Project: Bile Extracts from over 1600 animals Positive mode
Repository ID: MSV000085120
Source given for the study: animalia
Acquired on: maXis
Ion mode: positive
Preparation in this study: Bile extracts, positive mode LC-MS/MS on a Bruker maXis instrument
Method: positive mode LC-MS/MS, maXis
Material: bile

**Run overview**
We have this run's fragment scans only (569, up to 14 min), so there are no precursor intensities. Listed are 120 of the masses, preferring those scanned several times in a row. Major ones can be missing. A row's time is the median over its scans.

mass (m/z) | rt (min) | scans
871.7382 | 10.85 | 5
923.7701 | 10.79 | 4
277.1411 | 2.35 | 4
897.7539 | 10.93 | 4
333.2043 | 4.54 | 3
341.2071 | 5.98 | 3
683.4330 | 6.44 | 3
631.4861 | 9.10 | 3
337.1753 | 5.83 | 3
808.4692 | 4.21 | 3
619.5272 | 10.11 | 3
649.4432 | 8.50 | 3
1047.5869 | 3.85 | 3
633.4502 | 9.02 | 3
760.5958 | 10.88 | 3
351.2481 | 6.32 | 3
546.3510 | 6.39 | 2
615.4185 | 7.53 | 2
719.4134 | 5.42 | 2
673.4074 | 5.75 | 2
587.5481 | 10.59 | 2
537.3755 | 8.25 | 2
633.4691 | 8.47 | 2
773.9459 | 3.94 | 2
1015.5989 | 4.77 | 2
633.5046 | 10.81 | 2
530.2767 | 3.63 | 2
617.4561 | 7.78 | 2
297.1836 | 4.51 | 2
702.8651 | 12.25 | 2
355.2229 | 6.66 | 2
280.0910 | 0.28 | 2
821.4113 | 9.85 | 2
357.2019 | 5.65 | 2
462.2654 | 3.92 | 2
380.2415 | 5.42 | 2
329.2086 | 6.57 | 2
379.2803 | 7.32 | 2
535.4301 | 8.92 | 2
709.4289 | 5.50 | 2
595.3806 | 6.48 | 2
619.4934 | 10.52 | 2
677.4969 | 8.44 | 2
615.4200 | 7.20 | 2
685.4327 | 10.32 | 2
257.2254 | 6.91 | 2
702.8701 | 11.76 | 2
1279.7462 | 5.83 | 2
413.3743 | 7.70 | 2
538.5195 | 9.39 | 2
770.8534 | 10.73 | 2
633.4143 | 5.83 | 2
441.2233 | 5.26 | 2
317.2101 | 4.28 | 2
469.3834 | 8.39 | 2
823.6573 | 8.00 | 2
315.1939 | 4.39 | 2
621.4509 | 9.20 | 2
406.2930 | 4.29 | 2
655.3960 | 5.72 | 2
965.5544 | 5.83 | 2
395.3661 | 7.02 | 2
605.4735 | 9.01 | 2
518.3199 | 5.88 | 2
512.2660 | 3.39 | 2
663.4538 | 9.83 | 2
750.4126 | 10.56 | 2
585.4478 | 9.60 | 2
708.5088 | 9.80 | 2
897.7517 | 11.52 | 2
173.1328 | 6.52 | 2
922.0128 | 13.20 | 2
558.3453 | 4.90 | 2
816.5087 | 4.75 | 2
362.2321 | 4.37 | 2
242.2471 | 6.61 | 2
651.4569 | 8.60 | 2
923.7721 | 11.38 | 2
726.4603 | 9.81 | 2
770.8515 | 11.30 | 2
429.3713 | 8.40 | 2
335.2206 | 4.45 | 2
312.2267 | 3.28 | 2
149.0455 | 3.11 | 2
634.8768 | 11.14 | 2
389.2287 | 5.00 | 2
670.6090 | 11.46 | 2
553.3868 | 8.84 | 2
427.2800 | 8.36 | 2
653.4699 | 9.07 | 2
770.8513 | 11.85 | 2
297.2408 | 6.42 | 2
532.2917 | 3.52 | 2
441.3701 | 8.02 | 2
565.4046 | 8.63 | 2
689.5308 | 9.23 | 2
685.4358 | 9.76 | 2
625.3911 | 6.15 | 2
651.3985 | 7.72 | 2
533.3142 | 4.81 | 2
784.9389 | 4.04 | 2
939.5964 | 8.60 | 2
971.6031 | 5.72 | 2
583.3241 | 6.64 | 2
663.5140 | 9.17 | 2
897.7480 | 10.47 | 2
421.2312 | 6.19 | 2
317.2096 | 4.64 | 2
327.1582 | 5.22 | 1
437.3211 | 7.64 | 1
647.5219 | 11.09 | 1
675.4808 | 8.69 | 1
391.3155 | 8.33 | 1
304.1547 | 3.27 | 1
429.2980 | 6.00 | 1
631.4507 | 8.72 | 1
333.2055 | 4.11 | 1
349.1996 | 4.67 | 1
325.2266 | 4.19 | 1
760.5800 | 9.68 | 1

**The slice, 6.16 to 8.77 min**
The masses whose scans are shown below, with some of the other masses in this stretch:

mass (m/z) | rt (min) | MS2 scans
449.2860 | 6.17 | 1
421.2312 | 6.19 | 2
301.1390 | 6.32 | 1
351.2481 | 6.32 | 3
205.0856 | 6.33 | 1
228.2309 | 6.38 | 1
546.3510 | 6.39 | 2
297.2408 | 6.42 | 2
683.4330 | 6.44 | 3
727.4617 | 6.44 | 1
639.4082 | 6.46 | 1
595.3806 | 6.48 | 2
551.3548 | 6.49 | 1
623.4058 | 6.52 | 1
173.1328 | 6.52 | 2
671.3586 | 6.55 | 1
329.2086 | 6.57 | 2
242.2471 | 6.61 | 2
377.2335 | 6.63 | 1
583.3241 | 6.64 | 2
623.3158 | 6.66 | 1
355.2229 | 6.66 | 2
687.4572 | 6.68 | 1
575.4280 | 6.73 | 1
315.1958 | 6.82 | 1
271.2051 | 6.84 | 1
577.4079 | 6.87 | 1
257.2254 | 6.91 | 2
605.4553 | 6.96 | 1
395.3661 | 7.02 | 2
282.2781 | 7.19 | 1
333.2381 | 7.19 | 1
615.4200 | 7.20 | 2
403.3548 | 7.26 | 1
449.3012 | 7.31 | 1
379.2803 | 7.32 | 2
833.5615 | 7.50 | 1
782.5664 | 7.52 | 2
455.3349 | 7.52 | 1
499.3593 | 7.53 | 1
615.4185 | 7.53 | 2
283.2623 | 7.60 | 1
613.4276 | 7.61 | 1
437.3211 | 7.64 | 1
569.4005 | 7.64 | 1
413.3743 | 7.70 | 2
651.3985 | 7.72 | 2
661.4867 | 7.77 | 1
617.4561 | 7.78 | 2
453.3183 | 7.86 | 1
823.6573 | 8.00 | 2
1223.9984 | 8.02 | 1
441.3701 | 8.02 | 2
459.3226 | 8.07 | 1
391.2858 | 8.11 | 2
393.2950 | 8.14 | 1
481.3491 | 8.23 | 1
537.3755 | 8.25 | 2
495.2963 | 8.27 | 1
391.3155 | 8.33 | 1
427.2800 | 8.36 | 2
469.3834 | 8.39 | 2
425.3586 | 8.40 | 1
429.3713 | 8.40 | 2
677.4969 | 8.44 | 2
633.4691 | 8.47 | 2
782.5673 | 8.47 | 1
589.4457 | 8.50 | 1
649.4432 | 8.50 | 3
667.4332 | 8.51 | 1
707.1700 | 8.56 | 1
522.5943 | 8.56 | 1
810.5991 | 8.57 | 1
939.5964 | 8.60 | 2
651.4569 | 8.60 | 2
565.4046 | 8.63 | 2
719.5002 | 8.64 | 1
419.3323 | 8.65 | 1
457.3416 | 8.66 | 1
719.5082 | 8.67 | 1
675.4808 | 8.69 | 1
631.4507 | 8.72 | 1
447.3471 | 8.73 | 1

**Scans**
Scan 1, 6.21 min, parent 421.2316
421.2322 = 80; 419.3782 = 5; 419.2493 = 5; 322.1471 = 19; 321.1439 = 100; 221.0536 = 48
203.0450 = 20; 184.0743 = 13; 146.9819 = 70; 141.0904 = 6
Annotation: C18H39NaO7P+; most likely C18H39O7P as [M+Na]+. No structure assigned. Confidence 0.96. Likely class: Organic phosphoric acids and derivatives.
Possible structures for C18H39O7P [M+Na]+ (probability): 17% Tri(butoxyethyl)phosphate, CCCCOCCOP(=O)(OCCOCCCC)OCCOCCCC; 83% other
Peak formulas, by exact mass: 141.0904: C8H13O2+; 146.9819: C2H5NaO4P+; 203.0450: C6H13NaO4P+; 221.0536: C6H15NaO5P+; 321.1439: C12H27NaO6P+; 421.2322: C18H39NaO7P+ precursor

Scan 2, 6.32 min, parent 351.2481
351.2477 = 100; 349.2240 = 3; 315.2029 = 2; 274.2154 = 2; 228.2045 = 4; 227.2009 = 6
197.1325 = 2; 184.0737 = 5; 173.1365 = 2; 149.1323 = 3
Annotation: Small ions: 149.1323 C11H17+.

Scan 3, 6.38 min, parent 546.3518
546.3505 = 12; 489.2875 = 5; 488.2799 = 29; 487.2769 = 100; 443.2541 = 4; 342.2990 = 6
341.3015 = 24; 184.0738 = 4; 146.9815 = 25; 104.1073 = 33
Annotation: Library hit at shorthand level: LPC 18:0 | C26H54NO7P | [M+Na]+. Branching and the place of the chain on the backbone are not determined. (lysophosphatidylcholine).
Peak formulas, by exact mass: 104.1073: C5H14NO+; 146.9815: C2H5NaO4P+; 443.2541: C21H41NaO6P+; 487.2769: C23H45NaO7P+; 546.3505: C26H54NNaO7P+ precursor

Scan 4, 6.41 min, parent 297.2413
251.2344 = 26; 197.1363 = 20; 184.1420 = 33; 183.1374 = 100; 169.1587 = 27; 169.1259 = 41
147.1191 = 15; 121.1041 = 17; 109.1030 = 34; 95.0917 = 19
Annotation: Composition C18H33O3+; not identified further. Some main peaks are unassigned, so the spectrum may be mixed.

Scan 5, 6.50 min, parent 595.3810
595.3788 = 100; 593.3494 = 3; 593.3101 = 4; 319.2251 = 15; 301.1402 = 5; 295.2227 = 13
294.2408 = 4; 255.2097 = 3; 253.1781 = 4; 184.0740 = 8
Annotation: No confident match or formula.

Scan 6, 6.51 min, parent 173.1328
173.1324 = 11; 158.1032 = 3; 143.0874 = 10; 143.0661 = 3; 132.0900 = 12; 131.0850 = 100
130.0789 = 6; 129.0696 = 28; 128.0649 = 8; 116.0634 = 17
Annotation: Best ion formula, uncertain: C13H17+. Possibly formed in the source. Confidence 0.90.
Peak formulas, by exact mass: 129.0696: C10H9+; 131.0850: C10H11+; 173.1324: C13H17+ precursor

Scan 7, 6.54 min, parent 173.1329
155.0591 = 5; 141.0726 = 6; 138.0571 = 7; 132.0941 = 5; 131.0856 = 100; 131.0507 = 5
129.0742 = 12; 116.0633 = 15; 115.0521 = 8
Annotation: Best ion formula, uncertain: C13H17+. Possibly formed in the source. Confidence 0.90.
Peak formulas, by exact mass: 131.0856: C10H11+

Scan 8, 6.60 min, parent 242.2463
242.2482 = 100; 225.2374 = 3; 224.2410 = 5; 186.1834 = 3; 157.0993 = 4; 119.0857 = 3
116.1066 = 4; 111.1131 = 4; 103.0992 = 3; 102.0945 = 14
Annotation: Best ion formula, uncertain: C15H32NO+. A better scan would help confirm this.

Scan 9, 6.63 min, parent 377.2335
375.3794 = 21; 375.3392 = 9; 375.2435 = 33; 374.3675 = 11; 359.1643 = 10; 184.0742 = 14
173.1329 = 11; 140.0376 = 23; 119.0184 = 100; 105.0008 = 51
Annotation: Best ion formula, uncertain: C19H37O5S+. A better scan would help confirm this. Some main peaks are unassigned, so the spectrum may be mixed.

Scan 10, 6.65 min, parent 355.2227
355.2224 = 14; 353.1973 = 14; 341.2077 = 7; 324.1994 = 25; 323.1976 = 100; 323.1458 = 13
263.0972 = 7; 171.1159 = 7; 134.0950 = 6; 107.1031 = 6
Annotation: Best ion formula, uncertain: C21H32NaO3+. Confidence 0.57.
Peak formulas, by exact mass: 171.1159: C13H15+; 323.1976: C20H28NaO2+; 341.2077: C20H30NaO3+; 355.2224: C21H32NaO3+ precursor

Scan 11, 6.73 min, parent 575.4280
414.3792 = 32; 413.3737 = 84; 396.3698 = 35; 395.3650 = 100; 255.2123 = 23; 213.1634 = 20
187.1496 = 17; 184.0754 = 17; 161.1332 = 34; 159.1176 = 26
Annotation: Best ion formula, uncertain: C35H59O6+. Confidence 0.70.
Peak formulas, by exact mass: 159.1176: C12H15+; 161.1332: C12H17+; 213.1634: C16H21+; 255.2123: C19H27+; 395.3650: C29H47+

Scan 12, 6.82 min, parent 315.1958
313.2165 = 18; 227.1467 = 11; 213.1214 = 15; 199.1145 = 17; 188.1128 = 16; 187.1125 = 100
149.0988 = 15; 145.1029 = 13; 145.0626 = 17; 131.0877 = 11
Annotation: [M+H]+ of C20H26O3; best candidate, uncertain: CC(C)c1ccc2c(c1)C(=O)CC1C(C)(C(=O)O)CCCC21C. Some main peaks are unassigned, so the spectrum may be mixed.

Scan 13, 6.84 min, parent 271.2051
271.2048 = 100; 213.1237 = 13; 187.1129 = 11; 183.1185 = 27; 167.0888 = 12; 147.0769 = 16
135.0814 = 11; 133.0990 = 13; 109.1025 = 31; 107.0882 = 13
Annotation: Best ion formula, uncertain: C19H27O+.

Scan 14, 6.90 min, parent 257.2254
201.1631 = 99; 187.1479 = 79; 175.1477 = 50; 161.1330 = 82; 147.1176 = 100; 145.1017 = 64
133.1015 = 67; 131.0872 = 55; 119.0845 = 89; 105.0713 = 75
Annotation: Composition C19H29+; not identified further. Confidence 0.99.
Peak formulas, by exact mass: 119.0845: C9H11+; 133.1015: C10H13+; 145.1017: C11H13+; 147.1176: C11H15+; 161.1330: C12H17+; 175.1477: C13H19+; 187.1479: C14H19+; 201.1631: C15H21+

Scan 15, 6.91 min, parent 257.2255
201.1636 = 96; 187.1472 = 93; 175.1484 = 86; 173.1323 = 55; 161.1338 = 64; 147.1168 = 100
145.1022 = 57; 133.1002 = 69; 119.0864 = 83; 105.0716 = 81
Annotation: Composition C19H29+; not identified further. Confidence 0.99.
Peak formulas, by exact mass: 119.0864: C9H11+; 133.1002: C10H13+; 145.1022: C11H13+; 147.1168: C11H15+; 173.1323: C13H17+; 175.1484: C13H19+; 187.1472: C14H19+; 201.1636: C15H21+

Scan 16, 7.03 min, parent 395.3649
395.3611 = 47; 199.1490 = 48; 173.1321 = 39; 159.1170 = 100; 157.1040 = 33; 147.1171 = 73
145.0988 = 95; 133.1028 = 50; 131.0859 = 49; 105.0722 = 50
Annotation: Small ions: 173.1321 C13H17+, 159.1170 C12H15+, 147.1171 C11H15+, 131.0859 C10H11+.

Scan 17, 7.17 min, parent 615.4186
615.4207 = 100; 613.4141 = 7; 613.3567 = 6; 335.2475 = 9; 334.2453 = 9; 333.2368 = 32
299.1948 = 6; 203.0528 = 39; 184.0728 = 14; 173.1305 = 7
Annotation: Not annotated.

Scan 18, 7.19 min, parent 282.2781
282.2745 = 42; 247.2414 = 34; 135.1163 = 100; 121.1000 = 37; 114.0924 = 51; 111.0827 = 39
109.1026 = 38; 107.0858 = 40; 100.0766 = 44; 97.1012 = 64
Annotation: Composition C18H36NO+; not identified further. Confidence 1.00.
Peak formulas, by exact mass: 97.1012: C7H13+; 100.0766: C5H10NO+; 107.0858: C8H11+; 114.0924: C6H12NO+; 121.1000: C9H13+; 135.1163: C10H15+; 247.2414: C18H31+

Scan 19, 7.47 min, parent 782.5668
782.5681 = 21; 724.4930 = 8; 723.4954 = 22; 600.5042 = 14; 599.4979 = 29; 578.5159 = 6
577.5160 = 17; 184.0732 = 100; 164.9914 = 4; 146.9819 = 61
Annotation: Composition C42H82NNaO8P+; not identified further. Confidence 0.97.
Peak formulas, by exact mass: 146.9819: C2H5NaO4P+; 578.5159: C36H68NO4+; 723.4954: C39H73NaO8P+; 724.4930: C38H72NNaO8P+; 782.5681: C42H82NNaO8P+ precursor

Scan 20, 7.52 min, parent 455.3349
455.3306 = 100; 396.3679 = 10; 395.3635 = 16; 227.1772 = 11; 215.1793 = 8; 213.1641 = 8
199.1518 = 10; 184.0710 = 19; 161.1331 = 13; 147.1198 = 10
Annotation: Small ions: 161.1331 C12H17+.

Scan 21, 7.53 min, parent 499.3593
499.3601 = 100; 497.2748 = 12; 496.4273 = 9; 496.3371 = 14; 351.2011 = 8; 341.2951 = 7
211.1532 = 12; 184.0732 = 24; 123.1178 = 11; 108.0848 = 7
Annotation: Small ions: 123.1178 C9H15+.

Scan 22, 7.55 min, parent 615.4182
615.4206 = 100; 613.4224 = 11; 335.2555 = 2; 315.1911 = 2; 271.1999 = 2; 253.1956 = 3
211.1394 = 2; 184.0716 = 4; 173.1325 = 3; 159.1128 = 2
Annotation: Small ions: 173.1325 C13H17+.

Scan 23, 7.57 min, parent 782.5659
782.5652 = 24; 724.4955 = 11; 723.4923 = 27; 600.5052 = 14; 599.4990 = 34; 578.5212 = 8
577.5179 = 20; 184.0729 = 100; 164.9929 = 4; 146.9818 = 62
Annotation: Composition C42H82NNaO8P+; not identified further. Confidence 0.97. Likely class: Glycerophospholipids.
Peak formulas, by exact mass: 146.9818: C2H5NaO4P+; 164.9929: C2H7NaO5P+; 723.4923: C39H73NaO8P+; 782.5652: C42H82NNaO8P+ precursor

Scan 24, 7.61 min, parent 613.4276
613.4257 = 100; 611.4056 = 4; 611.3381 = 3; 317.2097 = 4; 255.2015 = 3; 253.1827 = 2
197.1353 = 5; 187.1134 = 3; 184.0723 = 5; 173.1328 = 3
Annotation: Small ions: 173.1328 C13H17+.

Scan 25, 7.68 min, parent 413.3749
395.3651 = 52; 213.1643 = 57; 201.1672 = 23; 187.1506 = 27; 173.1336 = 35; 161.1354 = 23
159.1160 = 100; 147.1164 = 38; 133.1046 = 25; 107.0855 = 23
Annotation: Composition C29H49O+; not identified further. Confidence 0.99. Likely class: Steroids and steroid derivatives.
Peak formulas, by exact mass: 107.0855: C8H11+; 147.1164: C11H15+; 159.1160: C12H15+; 173.1336: C13H17+; 213.1643: C16H21+; 395.3651: C29H47+

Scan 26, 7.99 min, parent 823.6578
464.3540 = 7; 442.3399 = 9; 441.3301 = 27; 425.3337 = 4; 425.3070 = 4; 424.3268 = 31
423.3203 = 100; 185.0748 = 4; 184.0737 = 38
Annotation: Precursor ion composition C54H88NaO4+; no structure assigned.
Peak formulas, by exact mass: 423.3203: C27H44NaO2+

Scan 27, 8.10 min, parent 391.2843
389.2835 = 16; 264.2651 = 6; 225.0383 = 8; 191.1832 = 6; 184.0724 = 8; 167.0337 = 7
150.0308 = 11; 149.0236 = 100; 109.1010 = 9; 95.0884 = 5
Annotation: C24H39O4+; most likely C24H38O4 as [M+H]+. No structure assigned. Confidence 0.77. Likely class: Benzene and substituted derivatives.
Possible structures for C24H38O4 [M+H]+ (probability): 6% Dioctyl Phthalate, CCCCCCCCOC(=O)c1ccccc1C(=O)OCCCCCCCC; 4% 2-hexadecoxycarbonylbenzoic acid, CCCCCCCCCCCCCCCCOC(=O)c1ccccc1C(=O)O; 90% other
Peak formulas, by exact mass: 109.1010: C8H13+; 149.0236: C8H5O3+; 150.0308: C8H6O3+•; 167.0337: C8H7O4+

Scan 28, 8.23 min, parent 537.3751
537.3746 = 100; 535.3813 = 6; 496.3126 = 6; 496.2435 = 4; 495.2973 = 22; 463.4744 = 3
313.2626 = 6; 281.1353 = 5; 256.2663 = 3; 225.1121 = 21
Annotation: Composition C29H54NaO7+; not identified further. A better scan would help confirm this.

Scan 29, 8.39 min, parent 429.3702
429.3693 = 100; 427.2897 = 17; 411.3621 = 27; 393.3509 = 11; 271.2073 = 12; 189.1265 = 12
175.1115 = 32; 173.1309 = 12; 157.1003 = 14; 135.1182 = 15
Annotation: Composition C29H49O2+; not identified further.

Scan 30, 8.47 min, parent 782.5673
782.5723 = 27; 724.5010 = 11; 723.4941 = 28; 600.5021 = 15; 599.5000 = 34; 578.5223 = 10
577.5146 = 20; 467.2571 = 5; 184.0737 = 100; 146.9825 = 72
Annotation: Composition C42H82NNaO8P+; not identified further. Confidence 0.97. Likely class: Glycerophospholipids.
Peak formulas, by exact mass: 146.9825: C2H5NaO4P+; 723.4941: C39H73NaO8P+; 782.5723: C42H82NNaO8P+ precursor

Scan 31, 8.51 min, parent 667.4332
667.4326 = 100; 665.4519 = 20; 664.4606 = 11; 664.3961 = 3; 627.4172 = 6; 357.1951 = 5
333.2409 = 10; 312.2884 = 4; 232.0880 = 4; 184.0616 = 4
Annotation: Unassigned.

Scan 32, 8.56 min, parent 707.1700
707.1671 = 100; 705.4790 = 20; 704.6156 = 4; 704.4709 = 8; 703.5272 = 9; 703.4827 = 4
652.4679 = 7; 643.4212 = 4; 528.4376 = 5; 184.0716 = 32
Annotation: Reads as siloxane background ion. A better scan would help confirm this. Confidence 0.93.

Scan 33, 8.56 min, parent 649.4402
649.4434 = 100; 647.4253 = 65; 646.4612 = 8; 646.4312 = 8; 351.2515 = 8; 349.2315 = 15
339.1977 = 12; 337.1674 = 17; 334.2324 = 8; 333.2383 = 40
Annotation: Best ion formula, uncertain: C39H62NaO6+. This ion alone may not settle the call.

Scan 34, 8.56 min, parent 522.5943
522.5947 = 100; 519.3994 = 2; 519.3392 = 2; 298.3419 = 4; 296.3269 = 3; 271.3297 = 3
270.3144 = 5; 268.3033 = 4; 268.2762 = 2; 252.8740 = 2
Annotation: Best ion formula, uncertain: C36H76N+.

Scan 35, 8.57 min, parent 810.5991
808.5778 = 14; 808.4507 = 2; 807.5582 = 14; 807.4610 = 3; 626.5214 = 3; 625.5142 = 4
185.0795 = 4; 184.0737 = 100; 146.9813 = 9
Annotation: C46H85NO8P+; most likely C46H84NO8P as [M+H]+. No structure assigned. Confidence 0.93. Likely class: Glycerophospholipids.
Peak formulas, by exact mass: 184.0737: C5H15NO4P+; 625.5142: C34H74O7P+

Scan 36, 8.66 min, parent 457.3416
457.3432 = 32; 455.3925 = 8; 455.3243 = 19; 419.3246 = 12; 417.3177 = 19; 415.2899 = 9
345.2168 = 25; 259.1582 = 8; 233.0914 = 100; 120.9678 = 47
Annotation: [M+Na]+ of C24H51O4P; probably Tris(2-ethylhexyl)phosphate, CCCCC(CC)COP(=O)(OCC(CC)CCCC)OCC(CC)CCCC or a near isomer. Confidence 0.82. Likely class: Organic phosphoric acids and derivatives.
Possible structures for C24H51O4P [M+Na]+ (probability): 45% Tris(2-ethylhexyl)phosphate, CCCCC(CC)COP(=O)(OCC(CC)CCCC)OCC(CC)CCCC; 55% other
Peak formulas, by exact mass: 233.0914: C8H19NaO4P+; 345.2168: C16H35NaO4P+; 457.3432: C24H51NaO4P+ precursor

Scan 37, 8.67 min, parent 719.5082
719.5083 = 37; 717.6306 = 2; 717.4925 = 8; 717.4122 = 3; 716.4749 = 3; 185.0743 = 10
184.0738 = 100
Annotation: A weak lead: SM 36:7;O2, C41H71N2O6P, [M+H]+. Confidence 0.59.
Peak formulas, by exact mass: 184.0738: C5H15NO4P+; 719.5083: C41H72N2O6P+ precursor

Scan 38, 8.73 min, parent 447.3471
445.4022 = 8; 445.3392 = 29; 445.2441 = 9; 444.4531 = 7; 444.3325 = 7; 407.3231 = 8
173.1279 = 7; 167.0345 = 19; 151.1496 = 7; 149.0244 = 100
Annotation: C28H47O4+; most likely C28H46O4 as [M+H]+. No structure assigned.

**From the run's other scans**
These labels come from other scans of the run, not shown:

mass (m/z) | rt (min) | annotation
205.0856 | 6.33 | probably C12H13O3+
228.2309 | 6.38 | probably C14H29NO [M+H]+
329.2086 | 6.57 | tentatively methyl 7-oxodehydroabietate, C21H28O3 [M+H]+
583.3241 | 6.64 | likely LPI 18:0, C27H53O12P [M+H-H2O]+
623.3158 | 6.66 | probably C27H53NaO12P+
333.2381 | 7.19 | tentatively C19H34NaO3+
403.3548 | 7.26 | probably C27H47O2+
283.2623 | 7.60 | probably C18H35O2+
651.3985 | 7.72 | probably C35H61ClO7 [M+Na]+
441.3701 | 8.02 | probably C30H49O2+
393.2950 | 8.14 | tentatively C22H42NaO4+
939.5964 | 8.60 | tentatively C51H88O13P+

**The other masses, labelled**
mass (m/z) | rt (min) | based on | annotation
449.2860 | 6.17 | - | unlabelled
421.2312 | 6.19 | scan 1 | probably C18H39O7P [M+Na]+
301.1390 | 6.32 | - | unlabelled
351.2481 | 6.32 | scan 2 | unlabelled
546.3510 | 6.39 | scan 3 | putatively LPC 18:0, C26H54NO7P [M+Na]+
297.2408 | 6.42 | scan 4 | probably C18H33O3+ (the spectrum may be mixed)
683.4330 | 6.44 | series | probably a PEG-type polymer or detergent, in a series 44.026 Da apart in neutral mass
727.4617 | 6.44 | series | probably a PEG-type polymer or detergent, in a series 44.026 Da apart in neutral mass
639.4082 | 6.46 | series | probably a PEG-type polymer or detergent, in a series 44.026 Da apart in neutral mass
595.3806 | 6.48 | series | probably a PEG-type polymer or detergent, in a series 44.026 Da apart in neutral mass
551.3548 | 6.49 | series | probably a PEG-type polymer or detergent, in a series 44.026 Da apart in neutral mass
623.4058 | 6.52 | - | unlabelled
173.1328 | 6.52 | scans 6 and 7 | tentatively C13H17+
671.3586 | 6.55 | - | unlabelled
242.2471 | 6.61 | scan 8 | tentatively C15H32NO+
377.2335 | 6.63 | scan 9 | tentatively C19H37O5S+ (the spectrum may be mixed)
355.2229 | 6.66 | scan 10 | tentatively C21H32NaO3+
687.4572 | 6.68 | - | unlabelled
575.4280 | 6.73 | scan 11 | tentatively C35H59O6+
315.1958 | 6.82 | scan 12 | tentatively CC(C)c1ccc2c(c1)C(=O)CC1C(C)(C(=O)O)CCCC21C, C20H26O3 [M+H]+ (the spectrum may be mixed)
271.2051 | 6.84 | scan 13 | tentatively C19H27O+
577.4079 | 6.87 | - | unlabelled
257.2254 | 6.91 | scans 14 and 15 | C19H29+
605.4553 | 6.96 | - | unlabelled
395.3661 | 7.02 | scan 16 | unlabelled
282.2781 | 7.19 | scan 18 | C18H36NO+
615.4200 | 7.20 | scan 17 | unlabelled
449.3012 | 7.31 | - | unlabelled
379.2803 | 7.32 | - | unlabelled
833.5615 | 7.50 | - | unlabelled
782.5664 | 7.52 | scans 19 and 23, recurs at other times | C42H82NNaO8P+ (perhaps background, or a peak's tail)
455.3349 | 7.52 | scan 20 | unlabelled
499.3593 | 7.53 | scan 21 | unlabelled
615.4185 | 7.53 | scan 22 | unlabelled
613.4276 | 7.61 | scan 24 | unlabelled
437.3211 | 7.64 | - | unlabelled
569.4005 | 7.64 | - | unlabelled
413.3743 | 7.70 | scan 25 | C29H49O+
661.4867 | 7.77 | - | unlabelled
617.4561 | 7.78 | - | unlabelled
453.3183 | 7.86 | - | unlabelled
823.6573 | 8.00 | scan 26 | C54H88NaO4+
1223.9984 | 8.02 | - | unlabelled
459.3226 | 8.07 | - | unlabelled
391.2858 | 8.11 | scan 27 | probably C24H38O4 [M+H]+
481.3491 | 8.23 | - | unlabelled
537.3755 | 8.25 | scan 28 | probably C29H54NaO7+
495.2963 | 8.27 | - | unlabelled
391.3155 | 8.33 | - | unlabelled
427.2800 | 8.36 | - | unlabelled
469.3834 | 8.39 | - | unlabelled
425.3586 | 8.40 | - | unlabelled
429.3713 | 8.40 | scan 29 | probably C29H49O2+
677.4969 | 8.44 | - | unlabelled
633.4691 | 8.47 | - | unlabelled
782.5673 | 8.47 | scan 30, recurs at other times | C42H82NNaO8P+ (perhaps background, or a peak's tail)
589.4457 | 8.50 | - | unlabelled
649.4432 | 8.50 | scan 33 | tentatively C39H62NaO6+
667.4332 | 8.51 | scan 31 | unlabelled
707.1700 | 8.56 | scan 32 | probably a siloxane background ion
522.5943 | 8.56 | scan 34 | tentatively C36H76N+
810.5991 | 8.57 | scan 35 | probably C46H84NO8P [M+H]+
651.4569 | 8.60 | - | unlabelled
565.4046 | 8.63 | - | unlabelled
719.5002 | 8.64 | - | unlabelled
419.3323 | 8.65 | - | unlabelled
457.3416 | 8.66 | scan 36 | likely Tris(2-ethylhexyl)phosphate or an isomer, C24H51O4P [M+Na]+, usually a lab contaminant
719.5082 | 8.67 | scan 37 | tentatively SM 36:7;O2, C41H71N2O6P [M+H]+
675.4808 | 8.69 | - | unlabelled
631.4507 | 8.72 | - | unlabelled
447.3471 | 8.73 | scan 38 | probably C28H46O4 [M+H]+